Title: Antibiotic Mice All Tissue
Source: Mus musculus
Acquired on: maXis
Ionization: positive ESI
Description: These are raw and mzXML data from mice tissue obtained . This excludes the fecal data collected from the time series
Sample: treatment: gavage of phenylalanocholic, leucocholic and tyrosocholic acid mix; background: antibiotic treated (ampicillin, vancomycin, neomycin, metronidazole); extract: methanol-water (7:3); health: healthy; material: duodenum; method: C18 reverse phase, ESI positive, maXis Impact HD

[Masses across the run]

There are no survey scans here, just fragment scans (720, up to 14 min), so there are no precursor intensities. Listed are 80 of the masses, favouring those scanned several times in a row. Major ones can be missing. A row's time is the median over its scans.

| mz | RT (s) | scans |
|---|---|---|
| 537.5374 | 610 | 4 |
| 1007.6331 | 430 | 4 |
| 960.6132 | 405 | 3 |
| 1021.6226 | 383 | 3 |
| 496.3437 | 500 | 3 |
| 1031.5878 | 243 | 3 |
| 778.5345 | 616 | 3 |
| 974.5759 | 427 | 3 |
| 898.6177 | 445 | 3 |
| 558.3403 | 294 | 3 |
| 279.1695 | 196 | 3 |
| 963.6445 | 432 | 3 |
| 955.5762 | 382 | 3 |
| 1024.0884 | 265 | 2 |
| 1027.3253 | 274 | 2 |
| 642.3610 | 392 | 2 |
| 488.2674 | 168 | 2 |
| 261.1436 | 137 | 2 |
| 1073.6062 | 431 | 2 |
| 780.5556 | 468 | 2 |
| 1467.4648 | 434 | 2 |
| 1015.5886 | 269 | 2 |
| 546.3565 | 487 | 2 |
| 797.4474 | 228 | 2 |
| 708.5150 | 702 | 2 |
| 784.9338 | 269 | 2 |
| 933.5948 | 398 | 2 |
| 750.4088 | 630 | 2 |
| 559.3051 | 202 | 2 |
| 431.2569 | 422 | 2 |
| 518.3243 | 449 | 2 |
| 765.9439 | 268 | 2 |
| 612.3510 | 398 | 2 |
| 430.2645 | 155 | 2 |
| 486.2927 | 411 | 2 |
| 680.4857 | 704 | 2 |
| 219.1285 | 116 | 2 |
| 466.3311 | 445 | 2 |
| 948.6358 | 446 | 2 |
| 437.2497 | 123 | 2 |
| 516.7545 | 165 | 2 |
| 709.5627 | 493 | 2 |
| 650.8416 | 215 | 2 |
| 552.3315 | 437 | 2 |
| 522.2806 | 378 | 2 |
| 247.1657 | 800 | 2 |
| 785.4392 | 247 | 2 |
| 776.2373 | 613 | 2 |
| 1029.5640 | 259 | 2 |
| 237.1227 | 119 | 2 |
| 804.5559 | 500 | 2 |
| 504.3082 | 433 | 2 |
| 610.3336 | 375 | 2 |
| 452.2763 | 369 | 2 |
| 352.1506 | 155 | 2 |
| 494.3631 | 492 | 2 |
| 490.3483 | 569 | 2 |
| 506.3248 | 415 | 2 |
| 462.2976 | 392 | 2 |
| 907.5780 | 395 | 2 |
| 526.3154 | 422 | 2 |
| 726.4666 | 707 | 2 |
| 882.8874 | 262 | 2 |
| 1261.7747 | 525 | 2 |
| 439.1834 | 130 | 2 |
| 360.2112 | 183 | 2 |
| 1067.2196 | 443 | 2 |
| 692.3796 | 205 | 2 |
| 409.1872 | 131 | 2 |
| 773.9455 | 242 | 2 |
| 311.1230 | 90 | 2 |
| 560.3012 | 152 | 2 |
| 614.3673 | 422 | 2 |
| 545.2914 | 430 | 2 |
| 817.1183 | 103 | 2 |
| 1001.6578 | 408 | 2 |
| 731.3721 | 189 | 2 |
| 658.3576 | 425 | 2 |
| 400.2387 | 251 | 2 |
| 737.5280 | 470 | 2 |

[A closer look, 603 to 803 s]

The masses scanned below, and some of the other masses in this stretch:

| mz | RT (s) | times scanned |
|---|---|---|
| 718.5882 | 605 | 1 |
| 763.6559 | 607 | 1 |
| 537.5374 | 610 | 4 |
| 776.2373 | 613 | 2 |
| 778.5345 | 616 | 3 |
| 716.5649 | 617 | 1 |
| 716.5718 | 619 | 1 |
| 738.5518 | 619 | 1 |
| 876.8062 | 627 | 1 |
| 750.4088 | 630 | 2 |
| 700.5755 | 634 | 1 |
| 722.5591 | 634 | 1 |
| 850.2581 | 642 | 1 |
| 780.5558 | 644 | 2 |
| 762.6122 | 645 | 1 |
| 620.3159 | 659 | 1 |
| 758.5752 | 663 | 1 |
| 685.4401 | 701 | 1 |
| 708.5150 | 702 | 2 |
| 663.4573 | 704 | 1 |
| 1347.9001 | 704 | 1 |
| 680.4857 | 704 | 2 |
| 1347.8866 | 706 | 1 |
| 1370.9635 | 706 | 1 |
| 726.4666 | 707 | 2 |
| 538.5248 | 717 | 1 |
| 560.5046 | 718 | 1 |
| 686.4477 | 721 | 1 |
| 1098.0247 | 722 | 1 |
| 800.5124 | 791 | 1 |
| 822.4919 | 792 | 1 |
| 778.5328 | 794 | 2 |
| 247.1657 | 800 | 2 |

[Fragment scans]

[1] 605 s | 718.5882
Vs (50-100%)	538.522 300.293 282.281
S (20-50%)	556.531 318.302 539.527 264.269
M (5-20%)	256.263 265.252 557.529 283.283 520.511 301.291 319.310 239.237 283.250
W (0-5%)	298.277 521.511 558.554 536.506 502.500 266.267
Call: C40H80NO9+; most likely C40H79NO9 as [M+H]+. No structure assigned. Likely class: Fatty Acyls.
Peak assignments:
  239.237: C16H31O+
  256.263: C16H34NO+
  264.269: C18H34N+
  265.252: C18H33O+
  282.281: C18H36NO+
  298.277: C18H36NO2+
  300.293: C18H38NO2+
  301.291: C22H37+
  318.302: C18H40NO3+
  520.511: C34H66NO2+ (loss of C6H14O7)
  521.511: C38H65+
  538.522: C34H68NO3+ (loss of C6H12O6)
  556.531: C34H70NO4+ (loss of C6H10O5)
  557.529: C38H69O2+

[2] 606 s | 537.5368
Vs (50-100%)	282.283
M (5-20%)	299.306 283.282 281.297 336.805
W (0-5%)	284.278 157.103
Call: Composition C34H69N2O2+; not identified further. A better scan would help confirm this. Some main peaks are unassigned, so the spectrum may be mixed.

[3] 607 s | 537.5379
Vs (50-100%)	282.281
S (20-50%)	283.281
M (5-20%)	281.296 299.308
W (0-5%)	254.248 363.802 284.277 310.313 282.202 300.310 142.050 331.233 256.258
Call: [M+H]+ of C34H68N2O2; a weak lead is N-[2-(hexadecanoylamino)ethyl]hexadecanamide, CCCCCCCCCCCCCCCC(=O)NCCNC(=O)CCCCCCCCCCCCCCC or something close to it.
Peak assignments:
  281.296: C18H37N2+
  282.281: C18H36NO+
  299.308: C18H39N2O+

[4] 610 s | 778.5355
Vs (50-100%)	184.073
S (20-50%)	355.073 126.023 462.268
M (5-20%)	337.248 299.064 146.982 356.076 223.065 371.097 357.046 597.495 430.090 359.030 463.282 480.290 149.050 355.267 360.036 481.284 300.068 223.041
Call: Probably PC 36:6, C44H76NO8P, as [M+H]+.
Peak assignments:
  184.073: C5H15NO4P+
  337.248: C17H38O4P+
  463.282: C23H44O7P+

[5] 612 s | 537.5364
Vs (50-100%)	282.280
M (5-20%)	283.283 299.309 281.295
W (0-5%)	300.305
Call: [M+H]+ of C34H68N2O2; a weak lead is N-[2-(hexadecanoylamino)ethyl]hexadecanamide, CCCCCCCCCCCCCCCC(=O)NCCNC(=O)CCCCCCCCCCCCCCC or something close to it.
Peak assignments:
  281.295: C18H37N2+
  282.280: C18H36NO+
  299.309: C18H39N2O+

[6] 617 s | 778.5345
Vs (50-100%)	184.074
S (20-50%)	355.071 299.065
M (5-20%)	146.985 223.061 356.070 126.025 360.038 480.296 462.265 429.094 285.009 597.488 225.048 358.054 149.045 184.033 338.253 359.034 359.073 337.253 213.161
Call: Probably PC 36:6, C44H76NO8P, as [M+H]+.
Peak assignments:
  146.985: C4H4O4P+
  149.045: C5H9O5+
  223.061: C11H11O5+
  462.265: C22H41NO7P+

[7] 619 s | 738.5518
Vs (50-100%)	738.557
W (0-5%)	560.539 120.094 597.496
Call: Lipid HexCer 34:1;O3 (C40H77NO9, [M+Na]+); chains and positions are not fixed. Another ion of the same compound would help confirm this.

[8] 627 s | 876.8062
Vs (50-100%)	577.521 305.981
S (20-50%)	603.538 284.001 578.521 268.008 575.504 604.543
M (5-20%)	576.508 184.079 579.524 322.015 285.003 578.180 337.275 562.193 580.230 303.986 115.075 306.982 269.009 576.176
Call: triacylglycerol; TG 52:2; C55H102O6; [M+NH4]+.
Peak assignments:
  115.075: C6H11O2+
  337.275: C21H37O3+
  575.504: C37H67O4+
  577.521: C37H69O4+
  603.538: C39H71O4+

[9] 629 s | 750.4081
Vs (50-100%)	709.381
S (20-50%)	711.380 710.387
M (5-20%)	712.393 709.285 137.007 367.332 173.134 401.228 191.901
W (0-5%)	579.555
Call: Tentative formulas, best first: C39H60NO13+, score 0.09. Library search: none.

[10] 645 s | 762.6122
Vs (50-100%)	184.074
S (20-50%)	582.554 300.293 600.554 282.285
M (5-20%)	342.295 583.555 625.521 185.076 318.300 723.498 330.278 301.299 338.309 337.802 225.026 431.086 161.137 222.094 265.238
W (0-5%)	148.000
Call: [M+H]+ of C42H83NO10. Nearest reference: HexCer 36:0;O4; the fit is partial.
Peak assignments:
  300.293: C18H38NO2+
  318.300: C18H40NO3+
  582.554: C40H72NO+
  600.554: C36H74NO5+ (loss of C6H10O5)

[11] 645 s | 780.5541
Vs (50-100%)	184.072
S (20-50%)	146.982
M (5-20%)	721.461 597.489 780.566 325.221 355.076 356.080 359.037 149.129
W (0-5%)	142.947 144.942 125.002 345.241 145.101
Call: C44H79NO8P+; most likely C44H78NO8P as [M+H]+. No structure assigned.
Peak assignments:
  145.101: C11H13+
  184.072: C5H15NO4P+
  345.241: C22H33O3+

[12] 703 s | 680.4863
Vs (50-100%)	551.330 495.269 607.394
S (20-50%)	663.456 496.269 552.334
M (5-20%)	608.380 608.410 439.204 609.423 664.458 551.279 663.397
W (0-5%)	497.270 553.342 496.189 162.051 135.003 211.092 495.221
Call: [M+NH4]+ of C42H63O4P, probably Tris(2,4-di-tert-butylphenyl)phosphate, CC(C)(C)c1ccc(OP(=O)(Oc2ccc(C(C)(C)C)cc2C(C)(C)C)Oc2ccc(C(C)(C)C)cc2C(C)(C)C)c(C(C)(C)C)c1.
Peak assignments:
  439.204: C26H32O4P+
  495.269: C30H40O4P+ (loss of C12H27N)
  551.330: C34H48O4P+ (loss of C8H19N)
  553.342: C34H50O4P+ (loss of C8H17N)
  607.394: C38H56O4P+ (loss of C4H11N)
  608.380: C37H55NO4P+ (loss of C5H12)
  663.456: C42H64O4P+ (loss of NH3)
Ranked candidates for C42H63O4P [M+NH4]+:
  Tris(2,4-di-tert-butylphenyl)phosphate, CC(C)(C)c1ccc(OP(=O)(Oc2ccc(C(C)(C)C)cc2C(C)(C)C)Oc2ccc(C(C)(C)C)cc2C(C)(C)C)c(C(C)(C)C)c1 81%
  something else 19%

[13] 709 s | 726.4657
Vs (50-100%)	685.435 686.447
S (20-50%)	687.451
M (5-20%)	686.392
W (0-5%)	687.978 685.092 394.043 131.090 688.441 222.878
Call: Tentative formulas, best first: C35H68NO14+, score 0.44. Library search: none.

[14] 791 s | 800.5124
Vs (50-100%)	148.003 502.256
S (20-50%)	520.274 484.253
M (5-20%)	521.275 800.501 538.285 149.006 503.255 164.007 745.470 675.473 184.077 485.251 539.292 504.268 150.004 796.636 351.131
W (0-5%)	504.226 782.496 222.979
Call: Tentatively the lipid PC 36:6 (C44H76NO8P, [M+Na]+). Another ion of the same compound would help confirm this.
Peak assignments:
  164.007: C2H8NNaO4P+
  184.077: C12H10NO+
  484.253: C26H40NNaO4P+
  520.274: C26H44NNaO6P+
  538.285: C26H46NNaO7P+
  745.470: C41H71NaO8P+ (loss of C3H5N)

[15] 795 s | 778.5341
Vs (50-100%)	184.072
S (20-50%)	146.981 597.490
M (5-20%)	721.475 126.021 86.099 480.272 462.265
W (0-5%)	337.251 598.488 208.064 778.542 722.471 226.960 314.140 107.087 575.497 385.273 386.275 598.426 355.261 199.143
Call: Comes out with scan 14, and together they fit one molecule, C44H76NO8P, as [M+Na]+ there and [M+H]+ here. So this ion is probably C44H77NO8P+.
Peak assignments:
  184.072: C5H15NO4P+
  462.265: C22H41NO7P+
  480.272: C22H43NO8P+
  721.475: C41H70O8P+ (loss of C3H7N)
  778.542: C44H77NO8P+ (precursor)

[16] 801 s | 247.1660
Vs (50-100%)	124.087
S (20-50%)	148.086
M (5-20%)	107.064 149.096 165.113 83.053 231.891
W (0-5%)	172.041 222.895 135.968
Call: Tentative composition C12H19N6+.
Peak assignments:
  124.087: C6H10N3+ (loss of C6H9N3)
  148.086: C8H10N3+ (loss of C4H9N3)
  165.113: C8H13N4+ (loss of C4H6N2)

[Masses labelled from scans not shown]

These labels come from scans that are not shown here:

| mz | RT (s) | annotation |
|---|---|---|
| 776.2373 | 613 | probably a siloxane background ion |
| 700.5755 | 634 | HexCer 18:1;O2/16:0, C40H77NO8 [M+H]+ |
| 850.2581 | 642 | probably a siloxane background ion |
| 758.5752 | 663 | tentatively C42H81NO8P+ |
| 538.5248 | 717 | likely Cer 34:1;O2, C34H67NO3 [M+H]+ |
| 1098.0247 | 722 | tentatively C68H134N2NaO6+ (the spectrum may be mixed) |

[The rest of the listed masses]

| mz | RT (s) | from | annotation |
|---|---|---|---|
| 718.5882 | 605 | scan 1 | probably C40H79NO9 [M+H]+ |
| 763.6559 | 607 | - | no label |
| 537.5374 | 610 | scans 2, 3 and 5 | tentatively N-[2-(hexadecanoylamino)ethyl]hexadecanamide or an isomer, C34H68N2O2 [M+H]+, usually a lab contaminant |
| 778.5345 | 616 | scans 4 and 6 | likely PC 36:6, C44H76NO8P [M+H]+ |
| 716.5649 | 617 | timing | probably [M+H]+ of the molecule that gives 738.5518 (likely HexCer 34:1;O3) |
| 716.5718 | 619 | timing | probably [M+H]+ of the molecule that gives 738.5518 (likely HexCer 34:1;O3) |
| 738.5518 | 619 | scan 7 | likely HexCer 34:1;O3, C40H77NO9 [M+Na]+ |
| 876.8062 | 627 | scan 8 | TG 52:2, C55H102O6 [M+NH4]+ |
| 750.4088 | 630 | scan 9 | no label |
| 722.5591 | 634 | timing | probably [M+Na]+ of the molecule that gives 700.5755 (HexCer 18:1;O2/16:0) |
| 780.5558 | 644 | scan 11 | probably C44H78NO8P [M+H]+ |
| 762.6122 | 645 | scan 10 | tentatively HexCer 36:0;O4 or an isomer, C42H83NO10 [M+H]+ |
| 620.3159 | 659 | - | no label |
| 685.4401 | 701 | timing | probably [M+Na]+ of the molecule that gives 680.4857 (likely Tris(2,4-di-tert-butylphenyl)phosphate), usually a lab contaminant |
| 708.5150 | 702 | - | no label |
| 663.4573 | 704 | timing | probably [M+H]+ of the molecule that gives 680.4857 (likely Tris(2,4-di-tert-butylphenyl)phosphate), usually a lab contaminant |
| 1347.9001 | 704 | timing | probably [2M+Na]+ of the molecule that gives 680.4857 (likely Tris(2,4-di-tert-butylphenyl)phosphate), usually a lab contaminant |
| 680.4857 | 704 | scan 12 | likely Tris(2,4-di-tert-butylphenyl)phosphate, C42H63O4P [M+NH4]+, usually a lab contaminant |
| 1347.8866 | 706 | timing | probably [2M+Na]+ of the molecule that gives 680.4857 (likely Tris(2,4-di-tert-butylphenyl)phosphate), usually a lab contaminant |
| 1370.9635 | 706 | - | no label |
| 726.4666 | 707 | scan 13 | no label |
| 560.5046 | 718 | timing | probably [M+Na]+ of the molecule that gives 538.5248 (likely Cer 34:1;O2) |
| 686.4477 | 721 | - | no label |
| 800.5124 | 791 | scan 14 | tentatively PC 36:6, C44H76NO8P [M+Na]+ |
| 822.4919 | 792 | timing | probably [M+2Na-H]+ of the molecule that gives 800.5124 (tentatively PC 36:6) |
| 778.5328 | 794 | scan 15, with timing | probably [M+H]+ of the molecule that gives 800.5124 (tentatively PC 36:6) |
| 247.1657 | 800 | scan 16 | tentatively C12H19N6+ |

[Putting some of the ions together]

- At 619 s, 3 masses probably come from one molecule, likely HexCer 34:1;O3 (C40H77NO9): 738.5518 [M+Na]+, 716.5649 [M+H]+ and 716.5718 [M+H]+.
- At 634 s, 2 masses probably come from one molecule, HexCer 18:1;O2/16:0 (C40H77NO8): 700.5755 [M+H]+ and 722.5591 [M+Na]+.
- At 704 s, 5 masses probably come from one molecule, likely Tris(2,4-di-tert-butylphenyl)phosphate (C42H63O4P), usually a lab contaminant: 680.4857 [M+NH4]+, 663.4573 [M+H]+, 685.4401 [M+Na]+, 1347.8866 [2M+Na]+ and 1347.9001 [2M+Na]+.
- At 717 s, 2 masses probably come from one molecule, likely Cer 34:1;O2 (C34H67NO3): 538.5248 [M+H]+ and 560.5046 [M+Na]+.
- At 791 s, 3 masses probably come from one molecule, tentatively PC 36:6 (C44H76NO8P): 800.5124 [M+Na]+, 778.5328 [M+H]+ and 822.4919 [M+2Na-H]+.